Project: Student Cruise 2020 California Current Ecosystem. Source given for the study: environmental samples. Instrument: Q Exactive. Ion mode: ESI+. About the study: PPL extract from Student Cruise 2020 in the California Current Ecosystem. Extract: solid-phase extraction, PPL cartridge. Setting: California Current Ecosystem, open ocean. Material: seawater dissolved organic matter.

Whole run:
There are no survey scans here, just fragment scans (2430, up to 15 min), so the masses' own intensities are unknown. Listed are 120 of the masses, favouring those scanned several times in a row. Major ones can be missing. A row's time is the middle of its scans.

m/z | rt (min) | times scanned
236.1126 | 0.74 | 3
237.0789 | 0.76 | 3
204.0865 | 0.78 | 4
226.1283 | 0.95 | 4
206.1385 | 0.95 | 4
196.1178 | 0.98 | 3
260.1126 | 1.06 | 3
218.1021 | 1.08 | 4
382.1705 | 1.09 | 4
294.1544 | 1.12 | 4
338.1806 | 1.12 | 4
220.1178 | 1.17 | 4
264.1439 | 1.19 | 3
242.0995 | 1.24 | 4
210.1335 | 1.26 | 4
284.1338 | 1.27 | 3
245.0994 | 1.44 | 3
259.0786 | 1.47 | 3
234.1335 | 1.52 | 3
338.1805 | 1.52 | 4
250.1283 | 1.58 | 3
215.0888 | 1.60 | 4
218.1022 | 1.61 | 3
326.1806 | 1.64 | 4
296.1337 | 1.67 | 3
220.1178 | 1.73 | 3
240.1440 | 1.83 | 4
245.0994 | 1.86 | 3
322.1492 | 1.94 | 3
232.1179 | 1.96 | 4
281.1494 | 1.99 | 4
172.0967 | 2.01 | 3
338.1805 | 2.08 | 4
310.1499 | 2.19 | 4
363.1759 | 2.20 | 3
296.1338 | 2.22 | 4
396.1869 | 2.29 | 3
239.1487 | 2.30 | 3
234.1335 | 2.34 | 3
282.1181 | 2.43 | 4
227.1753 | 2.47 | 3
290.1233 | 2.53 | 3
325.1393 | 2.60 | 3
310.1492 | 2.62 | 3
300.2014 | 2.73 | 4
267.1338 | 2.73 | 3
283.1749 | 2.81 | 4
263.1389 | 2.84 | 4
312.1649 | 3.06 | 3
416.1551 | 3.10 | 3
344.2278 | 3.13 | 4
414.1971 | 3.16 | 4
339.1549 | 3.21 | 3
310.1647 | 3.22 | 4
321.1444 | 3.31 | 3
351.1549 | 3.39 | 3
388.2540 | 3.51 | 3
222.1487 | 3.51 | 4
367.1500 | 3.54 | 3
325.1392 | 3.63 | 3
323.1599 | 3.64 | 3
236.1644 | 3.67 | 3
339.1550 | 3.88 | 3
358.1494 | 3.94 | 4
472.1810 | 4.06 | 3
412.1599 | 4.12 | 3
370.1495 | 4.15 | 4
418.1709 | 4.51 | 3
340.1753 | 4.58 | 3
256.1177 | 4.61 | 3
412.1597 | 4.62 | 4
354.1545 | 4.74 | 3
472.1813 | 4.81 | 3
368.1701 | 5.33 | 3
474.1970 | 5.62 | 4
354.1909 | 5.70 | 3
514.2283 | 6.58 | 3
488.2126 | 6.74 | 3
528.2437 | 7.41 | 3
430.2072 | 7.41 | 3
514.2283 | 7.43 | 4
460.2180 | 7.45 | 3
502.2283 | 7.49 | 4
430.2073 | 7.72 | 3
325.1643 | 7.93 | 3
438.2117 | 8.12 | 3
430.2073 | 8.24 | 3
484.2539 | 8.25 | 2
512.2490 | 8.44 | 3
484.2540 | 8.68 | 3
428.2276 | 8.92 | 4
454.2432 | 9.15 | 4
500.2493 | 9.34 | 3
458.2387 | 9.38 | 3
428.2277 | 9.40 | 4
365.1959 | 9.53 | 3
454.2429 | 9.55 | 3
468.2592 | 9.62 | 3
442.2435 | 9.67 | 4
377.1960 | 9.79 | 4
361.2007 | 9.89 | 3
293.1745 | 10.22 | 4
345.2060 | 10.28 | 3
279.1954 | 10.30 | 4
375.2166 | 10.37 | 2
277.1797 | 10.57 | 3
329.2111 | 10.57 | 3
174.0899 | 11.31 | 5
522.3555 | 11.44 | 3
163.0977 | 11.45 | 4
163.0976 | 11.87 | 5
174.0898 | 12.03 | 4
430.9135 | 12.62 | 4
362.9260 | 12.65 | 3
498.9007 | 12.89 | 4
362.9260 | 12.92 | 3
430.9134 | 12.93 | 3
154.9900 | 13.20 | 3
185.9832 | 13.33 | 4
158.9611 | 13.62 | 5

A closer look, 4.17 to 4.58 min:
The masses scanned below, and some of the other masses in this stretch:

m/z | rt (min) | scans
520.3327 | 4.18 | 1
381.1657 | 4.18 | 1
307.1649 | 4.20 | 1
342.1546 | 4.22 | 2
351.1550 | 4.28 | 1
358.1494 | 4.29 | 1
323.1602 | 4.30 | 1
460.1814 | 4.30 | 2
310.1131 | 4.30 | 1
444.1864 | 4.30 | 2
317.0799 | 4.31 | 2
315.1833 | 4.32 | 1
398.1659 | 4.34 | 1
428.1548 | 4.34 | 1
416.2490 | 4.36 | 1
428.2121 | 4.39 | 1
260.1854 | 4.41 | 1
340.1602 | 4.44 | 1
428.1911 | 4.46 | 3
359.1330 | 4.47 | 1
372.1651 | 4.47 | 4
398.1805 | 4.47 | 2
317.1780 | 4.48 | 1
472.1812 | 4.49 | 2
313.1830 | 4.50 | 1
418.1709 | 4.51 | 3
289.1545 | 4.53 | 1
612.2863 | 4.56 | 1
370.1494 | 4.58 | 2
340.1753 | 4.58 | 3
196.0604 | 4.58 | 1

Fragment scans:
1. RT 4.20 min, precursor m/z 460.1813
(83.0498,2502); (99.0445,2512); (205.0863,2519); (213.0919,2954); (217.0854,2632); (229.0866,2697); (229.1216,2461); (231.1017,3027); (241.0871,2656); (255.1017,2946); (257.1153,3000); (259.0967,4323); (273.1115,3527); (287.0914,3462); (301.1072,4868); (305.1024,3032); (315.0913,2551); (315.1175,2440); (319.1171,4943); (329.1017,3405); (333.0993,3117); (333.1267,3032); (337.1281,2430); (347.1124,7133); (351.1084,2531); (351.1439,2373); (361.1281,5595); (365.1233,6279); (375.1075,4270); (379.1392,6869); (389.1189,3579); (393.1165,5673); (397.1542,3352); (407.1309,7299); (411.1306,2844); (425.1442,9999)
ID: The ion is C20H30NO11+. Confidence 0.99.
Annotated peaks:
83.0498: C5H7O+
99.0445: C5H7O2+
205.0863: C12H13O3+
213.0919: C14H13O2+
229.0866: C14H13O3+
231.1017: C14H15O3+
241.0871: C15H13O3+
301.1072: C17H17O5+
329.1017: C18H17O6+
337.1281: C17H21O7+
347.1124: C18H19O7+
351.1084: C17H19O8+
351.1439: C18H23O7+
361.1281: C19H21O7+
365.1233: C18H21O8+
375.1075: C19H19O8+
379.1392: C19H23O8+
411.1306: C19H23O10+
425.1442: C20H25O10+

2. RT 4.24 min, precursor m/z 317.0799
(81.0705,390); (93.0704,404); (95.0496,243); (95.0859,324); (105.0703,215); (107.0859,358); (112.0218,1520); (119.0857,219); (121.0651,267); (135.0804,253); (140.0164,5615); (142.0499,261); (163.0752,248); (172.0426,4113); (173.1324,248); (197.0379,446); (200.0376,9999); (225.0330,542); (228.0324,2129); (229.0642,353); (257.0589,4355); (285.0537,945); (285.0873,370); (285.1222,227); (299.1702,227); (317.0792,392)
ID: Ion C12H17N2O6S+, likely [M+H]+ of C12H16N2O6S; structure open. Confidence 0.97. Likely class: Carboxylic acids and derivatives.
Annotated peaks:
93.0704: C7H9+
112.0218: C5H6NS+
140.0164: C6H6NOS+
172.0426: C7H10NO2S+
197.0379: C8H9N2O2S+
200.0376: C8H10NO3S+
225.0330: C9H9N2O3S+
228.0324: C9H10NO4S+
257.0589: C10H13N2O4S+
285.0537: C11H13N2O5S+
317.0792: precursor
Chance of each structure for C12H16N2O6S [M+H]+:
11% COC(=O)CNC(=O)C1CSC2(C(=O)OC)CCC(=O)N12 (in silico)
89% not listed

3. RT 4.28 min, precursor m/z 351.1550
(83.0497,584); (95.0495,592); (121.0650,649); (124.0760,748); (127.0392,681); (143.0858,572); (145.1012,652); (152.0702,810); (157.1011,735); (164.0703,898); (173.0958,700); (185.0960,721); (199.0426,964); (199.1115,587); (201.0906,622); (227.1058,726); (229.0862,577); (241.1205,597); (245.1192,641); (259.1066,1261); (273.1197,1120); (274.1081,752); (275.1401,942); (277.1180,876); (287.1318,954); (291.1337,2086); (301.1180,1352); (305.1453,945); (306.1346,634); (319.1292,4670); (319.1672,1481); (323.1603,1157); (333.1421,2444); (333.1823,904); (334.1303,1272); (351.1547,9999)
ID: Tentative composition C17H23N2O6+. Confidence 0.75.
Annotated peaks:
83.0497: C5H7O+
95.0495: C6H7O+
121.0650: C8H9O+
124.0760: C7H10NO+
127.0392: C6H7O3+
143.0858: C11H11+
145.1012: C11H13+
152.0702: C8H10NO2+
157.1011: C12H13+
164.0703: C9H10NO2+
173.0958: C12H13O+
185.0960: C13H13O+
199.1115: C14H15O+
201.0906: C13H13O2+
229.0862: C14H13O3+
259.1066: C11H17NO6+•
274.1081: C15H16NO4+
275.1401: C15H19N2O3+
277.1180: C14H17N2O4+
291.1337: C15H19N2O4+
301.1180: C16H17N2O4+
306.1346: C16H20NO5+
319.1292: C16H19N2O5+
323.1603: C16H23N2O5+
334.1303: C17H20NO6+
351.1547: precursor

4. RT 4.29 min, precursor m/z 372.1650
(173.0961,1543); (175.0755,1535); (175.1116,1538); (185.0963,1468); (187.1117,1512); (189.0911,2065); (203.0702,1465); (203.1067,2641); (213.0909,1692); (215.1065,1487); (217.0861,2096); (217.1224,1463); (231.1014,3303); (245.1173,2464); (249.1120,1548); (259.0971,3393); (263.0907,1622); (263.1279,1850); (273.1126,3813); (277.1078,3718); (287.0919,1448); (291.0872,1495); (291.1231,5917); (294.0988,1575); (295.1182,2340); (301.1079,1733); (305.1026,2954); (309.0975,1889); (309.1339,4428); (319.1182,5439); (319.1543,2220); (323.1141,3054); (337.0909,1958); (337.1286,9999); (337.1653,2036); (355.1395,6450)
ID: Ion C17H26NO8+, likely [M+NH4]+ of C17H22O8; structure open. Confidence 0.91.
Annotated peaks:
173.0961: C12H13O+
175.0755: C11H11O2+
175.1116: C12H15O+
185.0963: C13H13O+
187.1117: C13H15O+
189.0911: C12H13O2+
203.0702: C12H11O3+
203.1067: C13H15O2+
213.0909: C14H13O2+
215.1065: C14H15O2+
217.1224: C14H17O2+
231.1014: C14H15O3+
245.1173: C15H17O3+
249.1120: C14H17O4+
259.0971: C15H15O4+
263.1279: C15H19O4+
273.1126: C16H17O4+
277.1078: C15H17O5+
287.0919: C16H15O5+
291.0872: C15H15O6+
291.1231: C16H19O5+
294.0988: C14H16NO6+
295.1182: C15H19O6+
301.1079: C17H17O5+
305.1026: C16H17O6+
309.0975: C15H17O7+
309.1339: C16H21O6+
319.1182: C17H19O6+
323.1141: C16H19O7+
337.1286: C17H21O7+
355.1395: C17H23O8+

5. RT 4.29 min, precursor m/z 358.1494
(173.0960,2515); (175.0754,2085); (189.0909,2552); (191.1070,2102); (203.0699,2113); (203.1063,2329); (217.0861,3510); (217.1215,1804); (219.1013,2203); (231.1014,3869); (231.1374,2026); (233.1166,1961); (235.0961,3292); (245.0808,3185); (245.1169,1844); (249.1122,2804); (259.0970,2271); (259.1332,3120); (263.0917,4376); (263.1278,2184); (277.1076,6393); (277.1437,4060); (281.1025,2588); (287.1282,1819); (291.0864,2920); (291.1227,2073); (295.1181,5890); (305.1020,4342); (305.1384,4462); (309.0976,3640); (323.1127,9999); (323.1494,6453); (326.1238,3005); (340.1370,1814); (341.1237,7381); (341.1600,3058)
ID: The ion is C16H24NO8+. Confidence 1.00.
Annotated peaks:
173.0960: C12H13O+
175.0754: C11H11O2+
189.0909: C12H13O2+
191.1070: C12H15O2+
203.1063: C13H15O2+
217.0861: C13H13O3+
219.1013: C13H15O3+
231.1014: C14H15O3+
245.0808: C14H13O4+
249.1122: C14H17O4+
259.0970: C15H15O4+
263.0917: C14H15O5+
263.1278: C15H19O4+
277.1076: C15H17O5+
281.1025: C14H17O6+
291.0864: C15H15O6+
295.1181: C15H19O6+
305.1020: C16H17O6+
309.0976: C15H17O7+
323.1127: C16H19O7+
326.1238: C15H20NO7+
341.1237: C16H21O8+

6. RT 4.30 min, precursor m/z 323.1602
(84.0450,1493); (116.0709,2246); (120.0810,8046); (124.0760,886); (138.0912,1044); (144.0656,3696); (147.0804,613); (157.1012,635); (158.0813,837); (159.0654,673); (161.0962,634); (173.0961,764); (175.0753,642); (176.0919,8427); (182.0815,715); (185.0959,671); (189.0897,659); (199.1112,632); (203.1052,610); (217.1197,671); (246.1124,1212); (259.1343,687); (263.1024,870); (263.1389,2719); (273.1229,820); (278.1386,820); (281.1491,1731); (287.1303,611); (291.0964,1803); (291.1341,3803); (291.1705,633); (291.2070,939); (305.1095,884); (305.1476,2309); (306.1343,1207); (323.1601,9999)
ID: The ion is C16H23N2O5+. Confidence 1.00. Likely class: Carboxylic acids and derivatives.
Annotated peaks:
84.0450: C4H6NO+
116.0709: C5H10NO2+
120.0810: C8H10N+
124.0760: C7H10NO+
138.0912: C8H12NO+
144.0656: C6H10NO3+
147.0804: C10H11O+
157.1012: C12H13+
158.0813: C7H12NO3+
159.0654: C7H11O4+
161.0962: C11H13O+
173.0961: C12H13O+
175.0753: C11H11O2+
176.0919: C7H14NO4+
182.0815: C9H12NO3+
185.0959: C13H13O+
217.1197: C9H17N2O4+
246.1124: C14H16NO3+
263.1024: C13H15N2O4+
263.1389: C14H19N2O3+
278.1386: C15H20NO4+
291.1341: C15H19N2O4+
306.1343: C16H20NO5+
323.1601: precursor

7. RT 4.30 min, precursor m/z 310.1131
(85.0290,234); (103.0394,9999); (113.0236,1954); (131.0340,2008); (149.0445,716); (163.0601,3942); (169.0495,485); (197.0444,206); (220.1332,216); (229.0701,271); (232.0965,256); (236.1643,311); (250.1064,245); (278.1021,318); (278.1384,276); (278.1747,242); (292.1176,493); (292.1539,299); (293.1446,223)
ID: Ion C11H20NO9+, likely [M+NH4]+ of C11H16O9; structure open. Confidence 0.87.
Annotated peaks:
103.0394: C4H7O3+
113.0236: C5H5O3+
131.0340: C5H7O4+
149.0445: C5H9O5+
163.0601: C6H11O5+
169.0495: C8H9O4+

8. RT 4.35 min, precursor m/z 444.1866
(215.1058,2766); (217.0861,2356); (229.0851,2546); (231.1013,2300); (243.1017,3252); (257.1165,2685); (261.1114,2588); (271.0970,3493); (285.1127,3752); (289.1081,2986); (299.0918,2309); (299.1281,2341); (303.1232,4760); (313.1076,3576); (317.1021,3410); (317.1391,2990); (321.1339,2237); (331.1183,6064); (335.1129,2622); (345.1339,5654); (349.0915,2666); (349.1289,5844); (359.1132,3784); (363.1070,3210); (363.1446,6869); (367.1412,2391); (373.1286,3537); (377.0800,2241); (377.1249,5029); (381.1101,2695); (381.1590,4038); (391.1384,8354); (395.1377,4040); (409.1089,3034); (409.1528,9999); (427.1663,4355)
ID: Ion C20H30NO10+, likely [M+NH4]+ of C20H26O10; structure open. Confidence 0.95.
Annotated peaks:
217.0861: C13H13O3+
231.1013: C14H15O3+
243.1017: C15H15O3+
285.1127: C17H17O4+
299.0918: C17H15O5+
299.1281: C18H19O4+
303.1232: C17H19O5+
313.1076: C18H17O5+
317.1021: C17H17O6+
317.1391: C18H21O5+
321.1339: C17H21O6+
331.1183: C18H19O6+
335.1129: C17H19O7+
345.1339: C19H21O6+
349.0915: C17H17O8+
349.1289: C18H21O7+
359.1132: C19H19O7+
363.1446: C19H23O7+
367.1412: C18H23O8+
373.1286: C20H21O7+
377.1249: C19H21O8+
391.1384: C20H23O8+

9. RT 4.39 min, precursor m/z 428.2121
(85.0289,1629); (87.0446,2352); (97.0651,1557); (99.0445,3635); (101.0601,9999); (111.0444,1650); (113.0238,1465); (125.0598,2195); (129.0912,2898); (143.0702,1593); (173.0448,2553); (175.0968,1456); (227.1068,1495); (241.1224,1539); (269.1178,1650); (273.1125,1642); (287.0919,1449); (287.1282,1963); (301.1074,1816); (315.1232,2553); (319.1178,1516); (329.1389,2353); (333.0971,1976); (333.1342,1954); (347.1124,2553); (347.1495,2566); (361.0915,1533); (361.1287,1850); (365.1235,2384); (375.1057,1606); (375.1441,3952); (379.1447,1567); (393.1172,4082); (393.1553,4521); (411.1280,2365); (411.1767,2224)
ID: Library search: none. No formula scored well. Low-mass fragments fit 129.0912 C7H13O2+, 125.0598 C7H9O2+, 113.0238 C5H5O3+, 111.0444 C6H7O2+, 101.0601 C5H9O2+, 99.0445 C5H7O2+, 97.0651 C6H9O+, 87.0446 C4H7O2+, 85.0289 C4H5O2+.

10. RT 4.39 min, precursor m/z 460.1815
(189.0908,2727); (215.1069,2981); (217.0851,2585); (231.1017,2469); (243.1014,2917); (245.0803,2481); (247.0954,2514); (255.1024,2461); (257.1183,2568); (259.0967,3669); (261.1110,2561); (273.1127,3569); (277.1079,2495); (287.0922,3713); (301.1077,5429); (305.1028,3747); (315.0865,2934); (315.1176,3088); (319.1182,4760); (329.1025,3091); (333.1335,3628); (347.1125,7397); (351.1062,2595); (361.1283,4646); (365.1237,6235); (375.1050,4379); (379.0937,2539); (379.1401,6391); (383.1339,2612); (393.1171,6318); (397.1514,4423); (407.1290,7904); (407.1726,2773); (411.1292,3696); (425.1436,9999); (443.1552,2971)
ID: The ion is C20H30NO11+. Confidence 0.99.
Annotated peaks:
189.0908: C12H13O2+
215.1069: C14H15O2+
231.1017: C14H15O3+
243.1014: C15H15O3+
277.1079: C15H17O5+
301.1077: C17H17O5+
315.0865: C17H15O6+
319.1182: C17H19O6+
329.1025: C18H17O6+
333.1335: C18H21O6+
347.1125: C18H19O7+
361.1283: C19H21O7+
365.1237: C18H21O8+
379.1401: C19H23O8+
383.1339: C18H23O9+
397.1514: C19H25O9+
411.1292: C19H23O10+
443.1552: C20H27O11+

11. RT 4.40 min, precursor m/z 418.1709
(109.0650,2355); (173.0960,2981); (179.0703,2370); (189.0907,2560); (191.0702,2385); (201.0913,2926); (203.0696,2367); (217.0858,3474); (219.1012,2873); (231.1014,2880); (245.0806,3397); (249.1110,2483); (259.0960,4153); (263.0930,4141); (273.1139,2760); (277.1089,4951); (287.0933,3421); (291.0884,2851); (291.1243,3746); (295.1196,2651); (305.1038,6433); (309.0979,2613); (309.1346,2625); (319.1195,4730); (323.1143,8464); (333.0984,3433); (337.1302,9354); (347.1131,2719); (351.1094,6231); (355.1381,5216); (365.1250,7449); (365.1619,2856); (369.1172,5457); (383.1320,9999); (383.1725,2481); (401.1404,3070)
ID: Ion C18H28NO10+, likely [M+NH4]+ of C18H24O10; structure open. Confidence 0.94.
Annotated peaks:
109.0650: C7H9O+
173.0960: C12H13O+
179.0703: C10H11O3+
189.0907: C12H13O2+
191.0702: C11H11O3+
201.0913: C13H13O2+
217.0858: C13H13O3+
273.1139: C16H17O4+
277.1089: C15H17O5+
287.0933: C16H15O5+
291.1243: C16H19O5+
295.1196: C15H19O6+
305.1038: C16H17O6+
309.0979: C15H17O7+
309.1346: C16H21O6+
319.1195: C17H19O6+
323.1143: C16H19O7+
333.0984: C17H17O7+
337.1302: C17H21O7+
347.1131: C18H19O7+
351.1094: C17H19O8+
365.1250: C18H21O8+

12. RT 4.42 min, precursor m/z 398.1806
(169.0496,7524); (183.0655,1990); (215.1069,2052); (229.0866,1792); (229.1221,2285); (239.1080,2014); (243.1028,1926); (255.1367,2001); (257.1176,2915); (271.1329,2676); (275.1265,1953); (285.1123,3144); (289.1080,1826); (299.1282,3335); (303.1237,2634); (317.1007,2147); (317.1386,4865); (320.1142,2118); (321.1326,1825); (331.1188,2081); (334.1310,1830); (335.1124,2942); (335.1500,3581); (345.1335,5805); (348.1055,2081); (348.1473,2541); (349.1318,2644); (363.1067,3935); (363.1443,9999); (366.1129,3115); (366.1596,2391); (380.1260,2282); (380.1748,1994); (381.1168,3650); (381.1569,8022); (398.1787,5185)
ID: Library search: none. Formula candidates: C19H28NO8+, score 0.83. Top candidate: [M+NH4]+ of C19H24O8. Under C19H28NO8+: peaks explained: 381.1569 C19H25O8+, 363.1443 C19H23O7+, 345.1335 C19H21O6+, 335.1500 C18H23O6+, 335.1124 C17H19O7+, 331.1188 C18H19O6+, 320.1142 C16H18NO6+, 317.1386 C18H21O5+, 303.1237 C17H19O5+, 299.1282 C18H19O4+, 289.1080 C16H17O5+, 285.1123 C17H17O4+, 271.1329 C17H19O3+, 257.1176 C16H17O3+, 239.1080 C16H15O2+, 229.1221 C15H17O2+, 215.1069 C14H15O2+, 183.0655 C9H11O4+, 169.0496 C8H9O4+. Neutral losses: H2O + NH3 to 363.1443.

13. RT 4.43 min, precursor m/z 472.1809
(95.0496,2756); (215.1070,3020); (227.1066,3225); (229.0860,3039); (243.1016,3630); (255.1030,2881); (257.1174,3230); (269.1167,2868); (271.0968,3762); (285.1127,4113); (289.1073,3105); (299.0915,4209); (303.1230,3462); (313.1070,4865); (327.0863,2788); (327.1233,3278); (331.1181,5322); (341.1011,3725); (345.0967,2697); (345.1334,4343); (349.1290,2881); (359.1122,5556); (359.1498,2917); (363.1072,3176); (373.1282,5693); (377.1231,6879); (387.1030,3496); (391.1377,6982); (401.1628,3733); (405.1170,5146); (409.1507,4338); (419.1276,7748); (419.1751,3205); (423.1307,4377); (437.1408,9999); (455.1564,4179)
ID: Ion C21H30NO11+, likely [M+NH4]+ of C21H26O11; structure open. Confidence 0.98.
Annotated peaks:
95.0496: C6H7O+
215.1070: C14H15O2+
227.1066: C15H15O2+
229.0860: C14H13O3+
243.1016: C15H15O3+
255.1030: C16H15O3+
257.1174: C16H17O3+
289.1073: C16H17O5+
303.1230: C17H19O5+
313.1070: C18H17O5+
327.0863: C18H15O6+
327.1233: C19H19O5+
331.1181: C18H19O6+
345.0967: C18H17O7+
345.1334: C19H21O6+
349.1290: C18H21O7+
359.1122: C19H19O7+
359.1498: C20H23O6+
363.1072: C18H19O8+
373.1282: C20H21O7+
377.1231: C19H21O8+
409.1507: C20H25O9+
423.1307: C20H23O10+
455.1564: C21H27O11+

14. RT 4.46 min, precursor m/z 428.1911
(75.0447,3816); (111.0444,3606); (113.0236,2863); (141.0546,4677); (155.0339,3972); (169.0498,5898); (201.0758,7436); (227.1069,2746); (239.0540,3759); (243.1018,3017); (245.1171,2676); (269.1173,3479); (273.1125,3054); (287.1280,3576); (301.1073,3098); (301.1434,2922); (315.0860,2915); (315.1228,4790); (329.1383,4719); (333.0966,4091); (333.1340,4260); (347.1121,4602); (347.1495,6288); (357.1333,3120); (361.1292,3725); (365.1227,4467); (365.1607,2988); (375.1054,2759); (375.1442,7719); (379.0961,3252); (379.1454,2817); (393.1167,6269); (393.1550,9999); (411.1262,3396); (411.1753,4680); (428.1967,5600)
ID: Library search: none. Formula candidates: C20H30NO9+, score 0.68. Under C20H30NO9+: fragments: 393.1550 C20H25O8+, 375.1442 C20H23O7+, 365.1607 C19H25O7+, 365.1227 C18H21O8+, 361.1292 C19H21O7+, 357.1333 C20H21O6+, 347.1495 C19H23O6+, 333.1340 C18H21O6+, 333.0966 C17H17O7+, 329.1383 C19H21O5+, 315.1228 C18H19O5+, 301.1434 C18H21O4+, 301.1073 C17H17O5+, 287.1280 C17H19O4+, 269.1173 C17H17O3+, 245.1171 C15H17O3+, 227.1069 C15H15O2+, 201.0758 C9H13O5+, 169.0498 C8H9O4+, 155.0339 C7H7O4+, 141.0546 C7H9O3+, 113.0236 C5H5O3+, 111.0444 C6H7O2+, 75.0447 C3H7O2+. Neutral losses: H2O + NH3 to 393.1550.

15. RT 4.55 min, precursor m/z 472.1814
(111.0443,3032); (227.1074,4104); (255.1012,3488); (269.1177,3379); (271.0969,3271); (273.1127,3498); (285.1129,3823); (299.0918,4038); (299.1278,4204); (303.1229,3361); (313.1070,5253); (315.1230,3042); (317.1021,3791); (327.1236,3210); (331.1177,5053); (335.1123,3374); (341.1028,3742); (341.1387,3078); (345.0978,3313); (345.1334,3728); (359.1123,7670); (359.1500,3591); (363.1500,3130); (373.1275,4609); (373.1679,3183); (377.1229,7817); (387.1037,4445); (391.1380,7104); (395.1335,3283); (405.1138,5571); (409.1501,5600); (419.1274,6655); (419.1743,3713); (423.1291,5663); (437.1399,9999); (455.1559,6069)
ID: Ion C21H30NO11+, likely [M+NH4]+ of C21H26O11; structure open. Confidence 0.98.
Annotated peaks:
111.0443: C6H7O2+
227.1074: C15H15O2+
273.1127: C16H17O4+
299.1278: C18H19O4+
303.1229: C17H19O5+
313.1070: C18H17O5+
315.1230: C18H19O5+
327.1236: C19H19O5+
331.1177: C18H19O6+
335.1123: C17H19O7+
341.1028: C19H17O6+
341.1387: C20H21O5+
345.0978: C18H17O7+
345.1334: C19H21O6+
359.1123: C19H19O7+
359.1500: C20H23O6+
377.1229: C19H21O8+
395.1335: C19H23O9+
409.1501: C20H25O9+
423.1291: C20H23O10+
455.1559: C21H27O11+

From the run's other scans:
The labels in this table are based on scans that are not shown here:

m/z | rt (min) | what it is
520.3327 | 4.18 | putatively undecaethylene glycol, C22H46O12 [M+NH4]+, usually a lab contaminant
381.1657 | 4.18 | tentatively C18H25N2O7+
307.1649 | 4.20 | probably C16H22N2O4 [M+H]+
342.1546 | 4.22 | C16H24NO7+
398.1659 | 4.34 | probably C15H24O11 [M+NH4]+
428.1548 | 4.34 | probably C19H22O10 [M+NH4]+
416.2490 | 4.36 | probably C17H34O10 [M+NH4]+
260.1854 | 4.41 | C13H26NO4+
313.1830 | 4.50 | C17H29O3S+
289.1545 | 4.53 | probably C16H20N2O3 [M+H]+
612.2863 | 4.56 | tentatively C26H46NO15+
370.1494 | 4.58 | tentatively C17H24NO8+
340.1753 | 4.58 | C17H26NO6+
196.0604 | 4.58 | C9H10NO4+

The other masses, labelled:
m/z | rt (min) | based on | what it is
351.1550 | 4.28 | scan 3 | tentatively C17H23N2O6+
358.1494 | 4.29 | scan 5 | C16H24NO8+
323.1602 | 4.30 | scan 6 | C16H23N2O5+
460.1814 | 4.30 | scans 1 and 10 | C20H30NO11+
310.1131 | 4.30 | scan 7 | probably C11H16O9 [M+NH4]+
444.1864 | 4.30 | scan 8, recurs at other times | probably C20H26O10 [M+NH4]+ (perhaps background, or a peak's tail)
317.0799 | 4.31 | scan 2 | probably C12H16N2O6S [M+H]+
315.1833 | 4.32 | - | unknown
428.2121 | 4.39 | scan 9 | unknown
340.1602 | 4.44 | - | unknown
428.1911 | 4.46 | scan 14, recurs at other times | unknown (perhaps background, or a peak's tail)
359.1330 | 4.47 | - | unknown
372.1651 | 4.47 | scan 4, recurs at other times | probably C17H22O8 [M+NH4]+ (perhaps background, or a peak's tail)
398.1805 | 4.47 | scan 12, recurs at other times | unknown (perhaps background, or a peak's tail)
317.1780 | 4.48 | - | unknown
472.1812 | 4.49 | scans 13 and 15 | probably C21H26O11 [M+NH4]+
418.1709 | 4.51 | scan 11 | probably C18H24O10 [M+NH4]+